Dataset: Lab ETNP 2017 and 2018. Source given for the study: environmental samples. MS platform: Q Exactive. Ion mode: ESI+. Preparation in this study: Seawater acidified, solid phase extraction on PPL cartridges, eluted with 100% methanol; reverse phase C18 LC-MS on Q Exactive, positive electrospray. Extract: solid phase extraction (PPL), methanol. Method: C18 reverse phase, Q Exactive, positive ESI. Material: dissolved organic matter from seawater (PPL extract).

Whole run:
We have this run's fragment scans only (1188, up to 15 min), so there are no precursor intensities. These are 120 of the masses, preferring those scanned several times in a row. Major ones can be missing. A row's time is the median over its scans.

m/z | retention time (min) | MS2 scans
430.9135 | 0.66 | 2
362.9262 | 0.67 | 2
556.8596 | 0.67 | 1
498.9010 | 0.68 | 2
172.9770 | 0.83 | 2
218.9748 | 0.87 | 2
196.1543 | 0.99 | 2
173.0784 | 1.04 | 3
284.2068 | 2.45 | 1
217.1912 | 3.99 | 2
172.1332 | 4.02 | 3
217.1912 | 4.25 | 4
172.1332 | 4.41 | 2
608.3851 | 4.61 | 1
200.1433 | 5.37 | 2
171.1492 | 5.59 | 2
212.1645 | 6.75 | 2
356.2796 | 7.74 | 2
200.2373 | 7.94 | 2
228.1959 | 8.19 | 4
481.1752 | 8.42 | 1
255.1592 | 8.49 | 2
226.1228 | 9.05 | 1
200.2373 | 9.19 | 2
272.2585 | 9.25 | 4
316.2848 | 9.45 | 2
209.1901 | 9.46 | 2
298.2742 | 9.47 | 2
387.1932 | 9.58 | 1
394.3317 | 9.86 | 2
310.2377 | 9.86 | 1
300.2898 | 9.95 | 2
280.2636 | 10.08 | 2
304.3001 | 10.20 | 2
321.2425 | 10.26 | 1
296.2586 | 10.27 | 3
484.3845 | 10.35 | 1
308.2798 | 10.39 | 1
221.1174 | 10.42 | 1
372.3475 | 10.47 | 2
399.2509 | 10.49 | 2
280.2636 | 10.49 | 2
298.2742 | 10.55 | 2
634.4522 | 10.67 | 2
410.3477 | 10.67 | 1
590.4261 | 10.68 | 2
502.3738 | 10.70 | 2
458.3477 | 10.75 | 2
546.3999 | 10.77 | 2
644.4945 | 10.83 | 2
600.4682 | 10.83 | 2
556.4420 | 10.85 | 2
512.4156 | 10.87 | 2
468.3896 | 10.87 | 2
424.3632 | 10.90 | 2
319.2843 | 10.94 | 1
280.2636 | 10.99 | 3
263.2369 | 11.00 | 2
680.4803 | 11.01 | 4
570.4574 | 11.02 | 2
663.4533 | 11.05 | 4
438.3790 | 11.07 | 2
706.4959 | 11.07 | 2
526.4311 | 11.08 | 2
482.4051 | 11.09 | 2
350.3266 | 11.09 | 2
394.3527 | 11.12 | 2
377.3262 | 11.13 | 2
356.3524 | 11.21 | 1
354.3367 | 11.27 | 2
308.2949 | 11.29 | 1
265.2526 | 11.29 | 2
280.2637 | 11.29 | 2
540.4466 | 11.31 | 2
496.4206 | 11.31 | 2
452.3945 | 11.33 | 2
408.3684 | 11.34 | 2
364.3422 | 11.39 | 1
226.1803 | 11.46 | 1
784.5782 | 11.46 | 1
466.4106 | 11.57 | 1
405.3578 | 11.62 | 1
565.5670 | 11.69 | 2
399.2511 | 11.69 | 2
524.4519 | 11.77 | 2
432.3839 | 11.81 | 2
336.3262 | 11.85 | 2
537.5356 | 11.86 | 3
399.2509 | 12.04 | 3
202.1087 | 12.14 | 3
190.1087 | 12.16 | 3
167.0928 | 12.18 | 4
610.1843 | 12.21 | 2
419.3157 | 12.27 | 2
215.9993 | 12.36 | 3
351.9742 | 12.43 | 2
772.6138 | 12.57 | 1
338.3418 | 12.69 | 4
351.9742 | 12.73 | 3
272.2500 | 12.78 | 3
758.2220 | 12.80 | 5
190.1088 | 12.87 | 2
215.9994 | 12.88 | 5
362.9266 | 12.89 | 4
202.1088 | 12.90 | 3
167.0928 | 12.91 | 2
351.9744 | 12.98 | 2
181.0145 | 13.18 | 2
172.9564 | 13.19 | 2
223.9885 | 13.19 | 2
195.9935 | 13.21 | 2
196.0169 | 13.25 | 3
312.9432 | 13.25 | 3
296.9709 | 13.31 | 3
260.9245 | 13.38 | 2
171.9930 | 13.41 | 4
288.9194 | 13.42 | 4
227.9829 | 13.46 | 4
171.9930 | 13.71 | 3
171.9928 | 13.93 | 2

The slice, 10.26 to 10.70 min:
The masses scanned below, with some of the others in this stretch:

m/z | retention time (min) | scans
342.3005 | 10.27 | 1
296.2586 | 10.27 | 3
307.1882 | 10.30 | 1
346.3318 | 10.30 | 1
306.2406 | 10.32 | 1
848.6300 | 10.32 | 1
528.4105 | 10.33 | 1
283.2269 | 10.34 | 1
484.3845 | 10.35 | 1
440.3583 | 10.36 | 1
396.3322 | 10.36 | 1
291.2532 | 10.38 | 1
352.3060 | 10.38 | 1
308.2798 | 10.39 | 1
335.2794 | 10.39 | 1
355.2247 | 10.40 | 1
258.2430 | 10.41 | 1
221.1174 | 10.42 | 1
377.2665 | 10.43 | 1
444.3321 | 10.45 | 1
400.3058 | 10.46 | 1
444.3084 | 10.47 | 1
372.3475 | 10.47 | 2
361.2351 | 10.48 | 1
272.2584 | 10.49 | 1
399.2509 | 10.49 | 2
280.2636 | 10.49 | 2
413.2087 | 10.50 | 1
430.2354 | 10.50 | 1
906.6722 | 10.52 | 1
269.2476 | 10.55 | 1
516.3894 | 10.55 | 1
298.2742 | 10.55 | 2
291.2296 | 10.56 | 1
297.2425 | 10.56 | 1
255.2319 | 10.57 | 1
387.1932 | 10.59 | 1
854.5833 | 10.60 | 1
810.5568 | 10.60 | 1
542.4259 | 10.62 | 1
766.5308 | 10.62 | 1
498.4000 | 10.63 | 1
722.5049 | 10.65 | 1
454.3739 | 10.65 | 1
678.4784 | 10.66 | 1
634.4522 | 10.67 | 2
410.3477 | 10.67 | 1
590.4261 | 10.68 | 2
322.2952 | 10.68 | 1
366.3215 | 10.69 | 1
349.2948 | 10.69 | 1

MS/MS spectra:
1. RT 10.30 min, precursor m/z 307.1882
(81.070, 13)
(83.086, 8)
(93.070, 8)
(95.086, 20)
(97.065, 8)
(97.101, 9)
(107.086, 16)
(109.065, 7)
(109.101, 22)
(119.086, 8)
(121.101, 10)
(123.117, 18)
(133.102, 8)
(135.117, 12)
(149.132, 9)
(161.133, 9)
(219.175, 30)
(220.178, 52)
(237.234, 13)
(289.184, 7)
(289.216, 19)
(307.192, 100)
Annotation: C16H28NaO4+; most likely C16H28O4 as [M+Na]+. No structure assigned. A better scan would help confirm this.
Assigned peaks: m/z 307.192 C16H28NaO4+ precursor; m/z 219.175 C15H23O+; m/z 161.133 C12H17+; m/z 149.132 C11H17+; m/z 135.117 C10H15+; m/z 133.102 C10H13+; m/z 123.117 C9H15+; m/z 121.101 C9H13+; m/z 119.086 C9H11+; m/z 109.101 C8H13+; m/z 109.065 C7H9O+; m/z 107.086 C8H11+; m/z 97.101 C7H13+; m/z 97.065 C6H9O+; m/z 95.086 C7H11+; m/z 93.070 C7H9+; m/z 83.086 C6H11+; m/z 81.070 C6H9+

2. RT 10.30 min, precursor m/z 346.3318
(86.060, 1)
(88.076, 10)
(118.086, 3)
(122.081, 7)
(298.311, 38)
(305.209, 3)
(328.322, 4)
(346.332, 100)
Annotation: Ion formula C20H44NO3+; adduct and structure open. Likely class: Organonitrogen compounds.
Assigned peaks: m/z 346.332 C20H44NO3+ precursor; m/z 328.322 C20H42NO2+ loss of H2O; m/z 298.311 C19H40NO+ loss of CH4O2; m/z 122.081 C4H12NO3+; m/z 118.086 C5H12NO2+; m/z 88.076 C4H10NO+
Candidates for C20H44NO3 [M]+, with the chance of each: 18% CCCCCCCCCCCCCCCC[N+](O)(CCO)CCO (in silico); 82% none of these

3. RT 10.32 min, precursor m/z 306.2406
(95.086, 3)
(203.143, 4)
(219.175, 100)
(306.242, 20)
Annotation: Ion formula C17H33NNaO2+; adduct and structure open. This ion alone may not settle the call.
Assigned peaks: m/z 306.242 C17H33NNaO2+ precursor; m/z 219.175 C15H23O+

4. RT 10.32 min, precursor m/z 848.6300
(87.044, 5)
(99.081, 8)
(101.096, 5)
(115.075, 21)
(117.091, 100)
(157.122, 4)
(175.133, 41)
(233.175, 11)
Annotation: Likely CC(O)COC(C)COC(C)COC(C)COC(C)COC(C)COC(C)COC(C)COC(C)COC(C)COC(C)COC(C)COC(C)COC(C)CO (C42H86O15, [M+NH4]+). Likely class: Organooxygen compounds.
Assigned peaks: m/z 233.175 C12H25O4+; m/z 175.133 C9H19O3+; m/z 117.091 C6H13O2+; m/z 115.075 C6H11O2+; m/z 101.096 C6H13O+; m/z 99.081 C6H11O+; m/z 87.044 C4H7O2+
Candidates for C42H86O15 [M+NH4]+, with the chance of each: 78% CC(O)COC(C)COC(C)COC(C)COC(C)COC(C)COC(C)COC(C)COC(C)COC(C)COC(C)COC(C)COC(C)COC(C)CO; 22% none of these

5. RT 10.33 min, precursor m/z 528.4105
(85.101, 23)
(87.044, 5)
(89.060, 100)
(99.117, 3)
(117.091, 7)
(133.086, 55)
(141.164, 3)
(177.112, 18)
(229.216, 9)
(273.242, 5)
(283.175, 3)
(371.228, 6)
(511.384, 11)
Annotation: Tentatively CCCCCCCCCCOCCOCCOCCOCCOCCOCCOCCOCCO or a related isomer (C26H54O9, [M+NH4]+). Likely class: Organooxygen compounds.
Assigned peaks: m/z 511.384 C26H55O9+ loss of NH3; m/z 371.228 C16H35O9+; m/z 273.242 C16H33O3+; m/z 229.216 C14H29O2+; m/z 177.112 C8H17O4+; m/z 133.086 C6H13O3+; m/z 117.091 C6H13O2+; m/z 89.060 C4H9O2+; m/z 87.044 C4H7O2+; m/z 85.101 C6H13+

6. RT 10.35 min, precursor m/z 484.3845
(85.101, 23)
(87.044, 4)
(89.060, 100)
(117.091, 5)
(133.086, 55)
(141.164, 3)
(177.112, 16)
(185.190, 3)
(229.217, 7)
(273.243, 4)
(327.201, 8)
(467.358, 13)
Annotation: Tentatively CCCCCCCCCCOCCOCCOCCOCCOCCOCCOCCO or a related isomer (C24H50O8, [M+NH4]+). Likely class: Organooxygen compounds.
Assigned peaks: m/z 467.358 C24H51O8+ loss of NH3; m/z 327.201 C14H31O8+; m/z 229.217 C14H29O2+; m/z 177.112 C8H17O4+; m/z 133.086 C6H13O3+; m/z 117.091 C6H13O2+; m/z 89.060 C4H9O2+; m/z 87.044 C4H7O2+; m/z 85.101 C6H13+

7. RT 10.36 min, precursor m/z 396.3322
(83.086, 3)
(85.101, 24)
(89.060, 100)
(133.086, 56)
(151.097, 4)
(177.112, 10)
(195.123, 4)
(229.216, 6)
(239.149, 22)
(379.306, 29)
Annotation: Tentatively 2-[2-[2-[2-(2-decoxyethoxy)ethoxy]ethoxy]ethoxy]ethanol, CCCCCCCCCCOCCOCCOCCOCCOCCO or a related isomer (C20H42O6, [M+NH4]+). Likely class: Organooxygen compounds.
Assigned peaks: m/z 379.306 C20H43O6+ loss of NH3; m/z 239.149 C10H23O6+; m/z 177.112 C8H17O4+; m/z 151.097 C6H15O4+; m/z 133.086 C6H13O3+; m/z 89.060 C4H9O2+; m/z 85.101 C6H13+

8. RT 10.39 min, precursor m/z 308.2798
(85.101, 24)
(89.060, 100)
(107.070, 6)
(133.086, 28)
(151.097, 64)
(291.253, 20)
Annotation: Tentatively 2-[2-(2-decoxyethoxy)ethoxy]ethanol, CCCCCCCCCCOCCOCCOCCO or a related isomer (C16H34O4, [M+NH4]+). Likely class: Organooxygen compounds.
Assigned peaks: m/z 291.253 C16H35O4+ loss of NH3; m/z 151.097 C6H15O4+; m/z 107.070 C4H11O3+; m/z 85.101 C6H13+

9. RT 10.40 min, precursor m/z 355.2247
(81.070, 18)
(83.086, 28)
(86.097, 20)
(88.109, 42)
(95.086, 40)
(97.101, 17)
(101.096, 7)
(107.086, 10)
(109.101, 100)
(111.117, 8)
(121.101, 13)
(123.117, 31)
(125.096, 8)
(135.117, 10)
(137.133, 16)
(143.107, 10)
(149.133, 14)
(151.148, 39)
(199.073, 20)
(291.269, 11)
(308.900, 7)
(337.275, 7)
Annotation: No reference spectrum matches. Formula: undetermined. Low-mass fragments fit 151.148 C11H19+, 149.133 C11H17+, 143.107 C8H15O2+, 137.133 C10H17+, 135.117 C10H15+, 125.096 C8H13O+, 123.117 C9H15+, 121.101 C9H13+, 111.117 C8H15+, 109.101 C8H13+, 107.086 C8H11+, 101.096 C6H13O+, 97.101 C7H13+, 95.086 C7H11+, 86.097 C5H12N+, 83.086 C6H11+, 81.070 C6H9+.

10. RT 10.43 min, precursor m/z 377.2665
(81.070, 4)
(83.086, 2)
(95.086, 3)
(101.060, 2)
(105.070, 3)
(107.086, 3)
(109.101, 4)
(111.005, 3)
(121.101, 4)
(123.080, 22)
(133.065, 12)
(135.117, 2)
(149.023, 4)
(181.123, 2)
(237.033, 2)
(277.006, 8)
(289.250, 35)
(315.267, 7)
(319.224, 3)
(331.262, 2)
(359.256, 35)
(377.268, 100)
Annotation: C21H38NaO4+; most likely C21H38O4 as [M+Na]+. No structure assigned.
Assigned peaks: m/z 377.268 C21H38NaO4+ precursor; m/z 359.256 C21H36NaO3+ loss of H2O; m/z 319.224 C18H32NaO3+ loss of C3H6O; m/z 315.267 C20H36NaO+ loss of CH2O3; m/z 289.250 C18H34NaO+ loss of C3H4O3; m/z 181.123 C11H17O2+; m/z 135.117 C10H15+; m/z 133.065 C9H9O+; m/z 123.080 C8H11O+; m/z 121.101 C9H13+; m/z 111.005 C3H4NaO3+; m/z 109.101 C8H13+; m/z 107.086 C8H11+; m/z 105.070 C8H9+; m/z 101.060 C5H9O2+; m/z 95.086 C7H11+; m/z 83.086 C6H11+; m/z 81.070 C6H9+
Candidates for C21H38O4 [M+Na]+, with the chance of each: 12% Rioprostil, CCCCC(C)(O)CC=CC1C(O)CC(=O)C1CCCCCCCO; 6% CCCCC(CC)CC(C)=CC1(CC)CC(CC)C(CC(=O)O)OO1; 82% none of these

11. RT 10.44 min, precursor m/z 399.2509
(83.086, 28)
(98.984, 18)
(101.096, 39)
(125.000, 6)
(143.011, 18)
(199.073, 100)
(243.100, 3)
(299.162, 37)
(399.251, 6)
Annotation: Putatively Tri(butoxyethyl)phosphate (C18H39O7P, [M+H]+): CCCCOCCOP(=O)(OCCOCCCC)OCCOCCCC. (Organic acids and derivatives > Organic phosphoric acids and derivatives).
Assigned peaks: m/z 399.251 C18H40O7P+ precursor; m/z 299.162 C12H28O6P+ (*OP(=O)(OCCOCCCC)OCCOCCCC); m/z 243.100 C8H20O6P+; m/z 199.073 C6H16O5P+; m/z 143.011 C2H8O5P+; m/z 125.000 C2H6O4P+; m/z 101.096 C6H13O+ (*CCOCCCC); m/z 98.984 H4O4P+; m/z 83.086 C6H11+

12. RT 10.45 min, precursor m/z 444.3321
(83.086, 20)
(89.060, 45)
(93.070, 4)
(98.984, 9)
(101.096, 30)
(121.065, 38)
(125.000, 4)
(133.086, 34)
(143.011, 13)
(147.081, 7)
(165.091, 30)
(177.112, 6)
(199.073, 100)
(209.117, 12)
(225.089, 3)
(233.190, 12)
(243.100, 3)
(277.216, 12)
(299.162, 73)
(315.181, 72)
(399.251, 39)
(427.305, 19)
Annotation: Ion formula C24H46NO6+; adduct and structure open. Likely class: Benzene and substituted derivatives.
Assigned peaks: m/z 427.305 C24H43O6+ loss of NH3; m/z 315.181 C16H27O6+; m/z 233.190 C16H25O+; m/z 209.117 C12H17O3+; m/z 165.091 C10H13O2+; m/z 147.081 C10H11O+; m/z 121.065 C8H9O+; m/z 101.096 C6H13O+; m/z 93.070 C7H9+; m/z 83.086 C6H11+

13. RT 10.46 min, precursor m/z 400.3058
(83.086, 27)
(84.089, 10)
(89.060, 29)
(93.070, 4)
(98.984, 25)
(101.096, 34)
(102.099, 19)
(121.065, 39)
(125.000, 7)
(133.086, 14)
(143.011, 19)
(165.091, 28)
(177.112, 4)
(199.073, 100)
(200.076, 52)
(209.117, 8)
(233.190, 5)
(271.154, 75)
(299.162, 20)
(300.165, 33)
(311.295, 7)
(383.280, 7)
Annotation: C22H42NO5+; most likely C22H38O5 as [M+NH4]+. No structure assigned. Much of the strong signal is not assigned to this ion.

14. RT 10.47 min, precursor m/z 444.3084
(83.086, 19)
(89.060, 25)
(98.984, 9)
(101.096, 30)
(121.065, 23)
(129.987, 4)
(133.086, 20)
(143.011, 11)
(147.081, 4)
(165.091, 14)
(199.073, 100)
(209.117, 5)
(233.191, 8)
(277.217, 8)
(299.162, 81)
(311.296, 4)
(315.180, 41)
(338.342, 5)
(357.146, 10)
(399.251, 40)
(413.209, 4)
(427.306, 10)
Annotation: Best ion formula, uncertain: C20H47NO7P+. A better scan would help confirm this.
Assigned peaks: m/z 399.251 C18H40O7P+ loss of C2H7N; m/z 299.162 C12H28O6P+; m/z 277.217 C18H29O2+; m/z 209.117 C12H17O3+; m/z 199.073 C6H16O5P+; m/z 165.091 C10H13O2+; m/z 143.011 C2H8O5P+; m/z 133.086 C6H13O3+; m/z 121.065 C8H9O+; m/z 101.096 C6H13O+; m/z 98.984 H4O4P+; m/z 89.060 C4H9O2+; m/z 83.086 C6H11+

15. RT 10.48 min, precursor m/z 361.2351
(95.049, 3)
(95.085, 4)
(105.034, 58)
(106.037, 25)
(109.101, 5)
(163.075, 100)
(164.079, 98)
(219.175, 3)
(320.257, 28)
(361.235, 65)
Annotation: Best ion formula, uncertain: C20H34NaO4+.
Assigned peaks: m/z 361.235 C20H34NaO4+ precursor; m/z 163.075 C10H11O2+; m/z 109.101 C8H13+; m/z 105.034 C7H5O+

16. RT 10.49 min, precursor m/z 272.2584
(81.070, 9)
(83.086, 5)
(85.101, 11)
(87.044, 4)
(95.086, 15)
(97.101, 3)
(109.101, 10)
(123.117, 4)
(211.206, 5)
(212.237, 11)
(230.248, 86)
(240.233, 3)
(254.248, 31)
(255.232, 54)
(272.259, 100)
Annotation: Likely Myristoyl Ethanolamide, CCCCCCCCCCCCCC(=O)NCCO or a close isomer (C16H33NO2, [M+H]+). Likely class: Organonitrogen compounds.
Assigned peaks: m/z 272.259 C16H34NO2+ precursor; m/z 255.232 C16H31O2+ loss of NH3; m/z 254.248 C16H32NO+ loss of H2O; m/z 230.248 C14H32NO+ loss of C2H2O; m/z 212.237 C14H30N+ loss of C2H4O2; m/z 211.206 C14H27O+ loss of C2H7NO; m/z 123.117 C9H15+; m/z 109.101 C8H13+; m/z 95.086 C7H11+; m/z 87.044 C4H7O2+; m/z 85.101 C6H13+; m/z 83.086 C6H11+; m/z 81.070 C6H9+
Candidates for C16H33NO2 [M+H]+, with the chance of each: 13% Myristoyl Ethanolamide, CCCCCCCCCCCCCC(=O)NCCO; 87% none of these

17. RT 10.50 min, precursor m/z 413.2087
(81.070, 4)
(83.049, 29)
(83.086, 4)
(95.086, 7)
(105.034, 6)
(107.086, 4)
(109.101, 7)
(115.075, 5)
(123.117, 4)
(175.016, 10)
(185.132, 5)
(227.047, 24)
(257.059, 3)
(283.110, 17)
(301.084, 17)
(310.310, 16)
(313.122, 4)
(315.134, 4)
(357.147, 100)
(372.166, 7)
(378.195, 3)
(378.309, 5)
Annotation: Best ion formula, uncertain: C21H34O6P+.
Assigned peaks: m/z 357.147 C17H26O6P+ loss of C4H8; m/z 301.084 C13H18O6P+; m/z 283.110 C14H20O4P+; m/z 227.047 C10H12O4P+; m/z 185.132 C14H17+; m/z 175.016 C6H8O4P+; m/z 123.117 C9H15+; m/z 115.075 C6H11O2+; m/z 109.101 C8H13+; m/z 105.034 C7H5O+; m/z 95.086 C7H11+; m/z 83.086 C6H11+; m/z 83.049 C5H7O+

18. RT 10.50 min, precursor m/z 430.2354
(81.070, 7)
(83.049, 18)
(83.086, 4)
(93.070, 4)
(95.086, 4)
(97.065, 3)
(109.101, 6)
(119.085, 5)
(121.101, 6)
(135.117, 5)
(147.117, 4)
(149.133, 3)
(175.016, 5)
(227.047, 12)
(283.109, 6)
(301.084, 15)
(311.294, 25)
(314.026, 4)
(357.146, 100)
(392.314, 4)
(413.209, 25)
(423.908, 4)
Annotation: Best ion formula, uncertain: C21H37NO6P+.
Assigned peaks: m/z 413.209 C21H34O6P+ loss of NH3; m/z 357.146 C17H26O6P+ loss of C4H11N; m/z 301.084 C13H18O6P+; m/z 283.109 C14H20O4P+; m/z 227.047 C10H12O4P+; m/z 175.016 C6H8O4P+; m/z 135.117 C10H15+; m/z 121.101 C9H13+; m/z 119.085 C9H11+; m/z 109.101 C8H13+; m/z 83.086 C6H11+; m/z 83.049 C5H7O+; m/z 81.070 C6H9+

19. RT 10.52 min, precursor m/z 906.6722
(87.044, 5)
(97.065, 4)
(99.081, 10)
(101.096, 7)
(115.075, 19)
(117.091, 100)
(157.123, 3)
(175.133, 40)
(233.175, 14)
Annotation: Likely CC(O)COC(C)COC(C)COC(C)COC(C)COC(C)COC(C)COC(C)COC(C)COC(C)COC(C)COC(C)COC(C)COC(C)COC(C)CO (C45H92O16, [M+NH4]+). Likely class: Organooxygen compounds.
Assigned peaks: m/z 233.175 C12H25O4+; m/z 175.133 C9H19O3+; m/z 117.091 C6H13O2+; m/z 115.075 C6H11O2+; m/z 101.096 C6H13O+; m/z 99.081 C6H11O+; m/z 97.065 C6H9O+; m/z 87.044 C4H7O2+
Candidates for C45H92O16 [M+NH4]+, with the chance of each: 77% CC(O)COC(C)COC(C)COC(C)COC(C)COC(C)COC(C)COC(C)COC(C)COC(C)COC(C)COC(C)COC(C)COC(C)COC(C)CO; 23% none of these

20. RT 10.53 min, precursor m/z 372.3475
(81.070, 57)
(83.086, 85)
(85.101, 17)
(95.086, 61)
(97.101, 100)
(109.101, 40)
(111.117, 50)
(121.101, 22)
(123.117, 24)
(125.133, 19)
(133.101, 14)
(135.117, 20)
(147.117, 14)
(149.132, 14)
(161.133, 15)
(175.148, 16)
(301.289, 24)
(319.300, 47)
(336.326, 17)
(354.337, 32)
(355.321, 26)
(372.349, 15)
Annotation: Ion formula C22H46NO3+; adduct and structure open.
Assigned peaks: m/z 372.349 C22H46NO3+ precursor; m/z 355.321 C22H43O3+ loss of NH3; m/z 354.337 C22H44NO2+ loss of H2O; m/z 336.326 C22H42NO+ loss of 2 H2O; m/z 319.300 C22H39O+ loss of 2 H2O + NH3; m/z 301.289 C22H37+; m/z 175.148 C13H19+; m/z 161.133 C12H17+; m/z 149.132 C11H17+; m/z 147.117 C11H15+; m/z 135.117 C10H15+; m/z 133.101 C10H13+; m/z 125.133 C9H17+; m/z 123.117 C9H15+; m/z 121.101 C9H13+; m/z 111.117 C8H15+; m/z 109.101 C8H13+; m/z 97.101 C7H13+; m/z 95.086 C7H11+; m/z 85.101 C6H13+; m/z 83.086 C6H11+; m/z 81.070 C6H9+

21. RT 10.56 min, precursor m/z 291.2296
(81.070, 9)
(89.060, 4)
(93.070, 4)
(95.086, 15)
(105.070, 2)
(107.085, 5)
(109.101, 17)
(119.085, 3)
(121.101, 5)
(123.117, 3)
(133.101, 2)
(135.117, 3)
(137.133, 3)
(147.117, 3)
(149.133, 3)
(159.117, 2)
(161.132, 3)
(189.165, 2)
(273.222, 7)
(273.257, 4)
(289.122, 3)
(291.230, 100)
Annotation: C17H32NaO2+; most likely C17H32O2 as [M+Na]+. No structure assigned. This ion alone may not settle the call.
Assigned peaks: m/z 291.230 C17H32NaO2+ precursor; m/z 189.165 C14H21+; m/z 149.133 C11H17+; m/z 147.117 C11H15+; m/z 137.133 C10H17+; m/z 135.117 C10H15+; m/z 133.101 C10H13+; m/z 123.117 C9H15+; m/z 121.101 C9H13+; m/z 119.085 C9H11+; m/z 109.101 C8H13+; m/z 107.085 C8H11+; m/z 105.070 C8H9+; m/z 95.086 C7H11+; m/z 93.070 C7H9+; m/z 81.070 C6H9+

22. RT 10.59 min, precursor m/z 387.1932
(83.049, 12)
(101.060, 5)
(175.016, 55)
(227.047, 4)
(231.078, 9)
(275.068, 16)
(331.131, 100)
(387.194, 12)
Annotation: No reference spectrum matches. Tentative formulas, best first: C19H32O6P+ 0.53; C24H28NaO3+ 0.08. Assuming C19H32O6P+: fragment formulas: 331.131 C15H24O6P+, 275.068 C11H16O6P+, 231.078 C10H16O4P+, 175.016 C6H8O4P+, 101.060 C5H9O2+, 83.049 C5H7O+. Losses from the precursor: C4H8 to 331.131.

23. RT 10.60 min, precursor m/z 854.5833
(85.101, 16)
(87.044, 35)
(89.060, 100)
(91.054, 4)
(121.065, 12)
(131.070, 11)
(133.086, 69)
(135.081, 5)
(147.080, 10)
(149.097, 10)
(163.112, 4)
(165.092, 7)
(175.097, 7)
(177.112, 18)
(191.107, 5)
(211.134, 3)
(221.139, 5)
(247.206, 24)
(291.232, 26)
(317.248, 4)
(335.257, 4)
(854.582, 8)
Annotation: Tentatively CCCCCCCCCc1ccc(OCCOCCOCCOCCOCCOCCOCCOCCOCCOCCOCCOCCOCCOCCO)cc1 or a related isomer (C43H80O15, [M+NH4]+).
Assigned peaks: m/z 854.582 C43H84NO15+ precursor; m/z 291.232 C19H31O2+; m/z 247.206 C17H27O+; m/z 221.139 C10H21O5+; m/z 191.107 C12H15O2+; m/z 177.112 C8H17O4+; m/z 175.097 C8H15O4+; m/z 165.092 C10H13O2+; m/z 163.112 C11H15O+; m/z 149.097 C10H13O+; m/z 147.080 C10H11O+; m/z 135.081 C9H11O+; m/z 133.086 C6H13O3+; m/z 131.070 C6H11O3+; m/z 121.065 C8H9O+; m/z 89.060 C4H9O2+; m/z 87.044 C4H7O2+; m/z 85.101 C6H13+
Candidates for C43H80O15 [M+NH4]+, with the chance of each: 33% CCCCCCCCCc1ccc(OCCOCCOCCOCCOCCOCCOCCOCCOCCOCCOCCOCCOCCOCCO)cc1; 6% CCC(C)CCC(CC)c1ccc(OCCOCCOCCOCCOCCOCCOCCOCCOCCOCCOCCOCCOCCOCCO)cc1; 4% CCCCCCC(C)(C)c1ccc(OCCOCCOCCOCCOCCOCCOCCOCCOCCOCCOCCOCCOCCOCCO)cc1; 57% none of these

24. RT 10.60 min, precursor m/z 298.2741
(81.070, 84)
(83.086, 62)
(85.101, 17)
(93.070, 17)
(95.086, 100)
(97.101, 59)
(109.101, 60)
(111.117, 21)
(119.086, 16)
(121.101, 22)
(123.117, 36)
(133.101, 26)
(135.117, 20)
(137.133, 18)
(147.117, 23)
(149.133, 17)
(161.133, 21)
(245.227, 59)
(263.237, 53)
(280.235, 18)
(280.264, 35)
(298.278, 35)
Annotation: Ion formula C18H36NO2+; adduct and structure open. Likely class: Fatty Acyls.
Assigned peaks: m/z 298.278 C18H36NO2+ precursor; m/z 280.264 C18H34NO+ loss of H2O; m/z 263.237 C18H31O+ loss of H2O + NH3; m/z 245.227 C18H29+ loss of 2 H2O + NH3; m/z 161.133 C12H17+; m/z 149.133 C11H17+; m/z 147.117 C11H15+; m/z 137.133 C10H17+; m/z 135.117 C10H15+; m/z 133.101 C10H13+; m/z 123.117 C9H15+; m/z 121.101 C9H13+; m/z 119.086 C9H11+; m/z 111.117 C8H15+; m/z 109.101 C8H13+; m/z 97.101 C7H13+; m/z 95.086 C7H11+; m/z 93.070 C7H9+; m/z 85.101 C6H13+; m/z 83.086 C6H11+; m/z 81.070 C6H9+

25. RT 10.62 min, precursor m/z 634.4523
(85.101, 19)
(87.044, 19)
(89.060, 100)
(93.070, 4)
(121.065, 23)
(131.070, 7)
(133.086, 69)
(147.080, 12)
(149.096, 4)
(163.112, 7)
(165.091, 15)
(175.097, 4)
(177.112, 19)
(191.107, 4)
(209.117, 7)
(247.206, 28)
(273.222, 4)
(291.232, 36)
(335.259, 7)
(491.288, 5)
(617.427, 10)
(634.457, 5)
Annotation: Nonoxynol-9, C33H60O10, [M+NH4]+, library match (level 2). SMILES CCCCCCCCCc1ccc(OCCOCCOCCOCCOCCOCCOCCOCCOCCO)cc1. Compound class: Benzenoids > Phenol ethers.
Assigned peaks: m/z 634.457 C33H64NO10+ precursor; m/z 617.427 C33H61O10+ loss of NH3; m/z 335.259 C21H35O3+ (*CCOCCOCCOc1ccc(CCCCCCCCC)cc1); m/z 291.232 C19H31O2+ (*CCOCCOc1ccc(CCCCCCCCC)cc1); m/z 273.222 C19H29O+; m/z 247.206 C17H27O+ (*CCOc1ccc(CCCCCCCCC)cc1); m/z 209.117 C12H17O3+; m/z 191.107 C12H15O2+; m/z 177.112 C8H17O4+ (*CCOCCOCCOCCO); m/z 175.097 C8H15O4+; m/z 165.091 C10H13O2+; m/z 163.112 C11H15O+; m/z 149.096 C10H13O+; m/z 147.080 C10H11O+; m/z 133.086 C6H13O3+ (*CCOCCOCCO); m/z 131.070 C6H11O3+; m/z 121.065 C8H9O+; m/z 93.070 C7H9+; m/z 89.060 C4H9O2+ (*CCOCCO); m/z 87.044 C4H7O2+; m/z 85.101 C6H13+ (*CCCCCC)

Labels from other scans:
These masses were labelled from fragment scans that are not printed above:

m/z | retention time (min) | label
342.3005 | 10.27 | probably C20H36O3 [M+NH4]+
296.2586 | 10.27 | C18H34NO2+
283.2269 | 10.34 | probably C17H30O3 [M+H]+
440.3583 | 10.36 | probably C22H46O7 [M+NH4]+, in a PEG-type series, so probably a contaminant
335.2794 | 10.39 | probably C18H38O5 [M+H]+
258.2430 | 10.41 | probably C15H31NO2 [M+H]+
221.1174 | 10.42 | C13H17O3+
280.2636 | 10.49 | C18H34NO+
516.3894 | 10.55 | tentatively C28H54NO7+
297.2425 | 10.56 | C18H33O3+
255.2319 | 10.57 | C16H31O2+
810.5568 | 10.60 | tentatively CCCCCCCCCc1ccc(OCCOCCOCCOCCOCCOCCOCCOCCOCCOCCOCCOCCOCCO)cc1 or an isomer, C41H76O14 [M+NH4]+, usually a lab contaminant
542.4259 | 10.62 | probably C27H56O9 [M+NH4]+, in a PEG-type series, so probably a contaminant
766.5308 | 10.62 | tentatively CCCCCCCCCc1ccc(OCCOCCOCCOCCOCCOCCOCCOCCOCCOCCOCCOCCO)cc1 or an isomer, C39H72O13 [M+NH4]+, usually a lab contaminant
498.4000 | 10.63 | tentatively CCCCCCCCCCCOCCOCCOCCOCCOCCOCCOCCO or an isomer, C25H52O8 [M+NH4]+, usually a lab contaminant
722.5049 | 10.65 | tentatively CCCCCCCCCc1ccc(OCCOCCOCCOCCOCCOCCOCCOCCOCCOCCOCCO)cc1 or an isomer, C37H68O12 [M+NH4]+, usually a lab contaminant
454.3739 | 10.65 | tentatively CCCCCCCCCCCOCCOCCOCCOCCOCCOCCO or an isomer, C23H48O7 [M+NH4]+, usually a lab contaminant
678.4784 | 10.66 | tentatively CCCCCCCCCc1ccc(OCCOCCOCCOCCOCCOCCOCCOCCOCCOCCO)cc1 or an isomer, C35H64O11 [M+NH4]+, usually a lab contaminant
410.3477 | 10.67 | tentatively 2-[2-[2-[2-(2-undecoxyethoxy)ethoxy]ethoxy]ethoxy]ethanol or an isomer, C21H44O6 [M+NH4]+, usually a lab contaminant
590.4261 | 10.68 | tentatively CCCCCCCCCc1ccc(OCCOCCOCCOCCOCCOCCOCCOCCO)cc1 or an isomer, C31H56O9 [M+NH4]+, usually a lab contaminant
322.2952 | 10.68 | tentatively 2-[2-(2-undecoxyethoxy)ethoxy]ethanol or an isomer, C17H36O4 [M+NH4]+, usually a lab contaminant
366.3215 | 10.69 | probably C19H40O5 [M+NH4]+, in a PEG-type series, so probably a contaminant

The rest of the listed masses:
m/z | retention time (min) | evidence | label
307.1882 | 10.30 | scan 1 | probably C16H28O4 [M+Na]+
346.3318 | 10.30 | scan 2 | C20H44NO3+
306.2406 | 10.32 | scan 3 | probably C17H33NNaO2+
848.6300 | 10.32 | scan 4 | likely CC(O)COC(C)COC(C)COC(C)COC(C)COC(C)COC(C)COC(C)COC(C)COC(C)COC(C)COC(C)COC(C)COC(C)CO, C42H86O15 [M+NH4]+, usually a lab contaminant
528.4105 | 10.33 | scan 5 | tentatively CCCCCCCCCCOCCOCCOCCOCCOCCOCCOCCOCCO or an isomer, C26H54O9 [M+NH4]+, usually a lab contaminant
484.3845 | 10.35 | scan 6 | tentatively CCCCCCCCCCOCCOCCOCCOCCOCCOCCOCCO or an isomer, C24H50O8 [M+NH4]+, usually a lab contaminant
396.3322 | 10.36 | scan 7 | tentatively 2-[2-[2-[2-(2-decoxyethoxy)ethoxy]ethoxy]ethoxy]ethanol or an isomer, C20H42O6 [M+NH4]+, usually a lab contaminant
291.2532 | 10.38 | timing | probably [M+H]+ of the molecule that gives 308.2798 (tentatively 2-[2-(2-decoxyethoxy)ethoxy]ethanol or an isomer), usually a lab contaminant
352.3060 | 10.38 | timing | probably [M+NH4]+ of the molecule that gives 335.2794 (C18H38O5)
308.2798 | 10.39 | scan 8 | tentatively 2-[2-(2-decoxyethoxy)ethoxy]ethanol or an isomer, C16H34O4 [M+NH4]+, usually a lab contaminant
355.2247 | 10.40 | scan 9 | no label
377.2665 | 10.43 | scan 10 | probably C21H38O4 [M+Na]+
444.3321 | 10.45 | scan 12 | C24H46NO6+
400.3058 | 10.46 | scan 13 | probably C22H38O5 [M+NH4]+ (the spectrum may be mixed)
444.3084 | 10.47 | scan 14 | tentatively C20H47NO7P+
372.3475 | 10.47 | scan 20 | C22H46NO3+
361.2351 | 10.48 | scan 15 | tentatively C20H34NaO4+
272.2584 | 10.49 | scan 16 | likely Myristoyl Ethanolamide or an isomer, C16H33NO2 [M+H]+
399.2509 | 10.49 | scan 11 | putatively Tri(butoxyethyl)phosphate, C18H39O7P [M+H]+, usually a lab contaminant
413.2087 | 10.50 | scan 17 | tentatively C21H34O6P+
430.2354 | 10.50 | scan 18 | tentatively C21H37NO6P+
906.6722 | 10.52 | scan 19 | likely CC(O)COC(C)COC(C)COC(C)COC(C)COC(C)COC(C)COC(C)COC(C)COC(C)COC(C)COC(C)COC(C)COC(C)COC(C)CO, C45H92O16 [M+NH4]+, usually a lab contaminant
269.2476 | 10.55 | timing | probably [M+H]+ of the molecule that gives 291.2296 (C17H32O2)
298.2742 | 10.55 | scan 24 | C18H36NO2+
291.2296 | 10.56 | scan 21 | probably C17H32O2 [M+Na]+
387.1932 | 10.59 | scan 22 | no label
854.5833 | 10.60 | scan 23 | tentatively CCCCCCCCCc1ccc(OCCOCCOCCOCCOCCOCCOCCOCCOCCOCCOCCOCCOCCOCCO)cc1 or an isomer, C43H80O15 [M+NH4]+, usually a lab contaminant
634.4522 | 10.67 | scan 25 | putatively Nonoxynol-9, C33H60O10 [M+NH4]+, usually a lab contaminant
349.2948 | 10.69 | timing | probably [M+H]+ of the molecule that gives 366.3215 (C19H40O5), in a PEG-type series, so probably a contaminant

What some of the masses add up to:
- At 10.39 min, 2 masses probably come from one molecule, tentatively 2-[2-(2-decoxyethoxy)ethoxy]ethanol or an isomer (C16H34O4), usually a lab contaminant: 308.2798 [M+NH4]+ and 291.2532 [M+H]+.
- At 10.39 min, 2 masses probably come from one molecule, C18H38O5: 335.2794 [M+H]+ and 352.3060 [M+NH4]+.
- At 10.56 min, 2 masses probably come from one molecule, C17H32O2: 291.2296 [M+Na]+ and 269.2476 [M+H]+.
- At 10.69 min, 2 masses probably come from one molecule, C19H40O5, in a PEG-type series, so probably a contaminant: 366.3215 [M+NH4]+ and 349.2948 [M+H]+.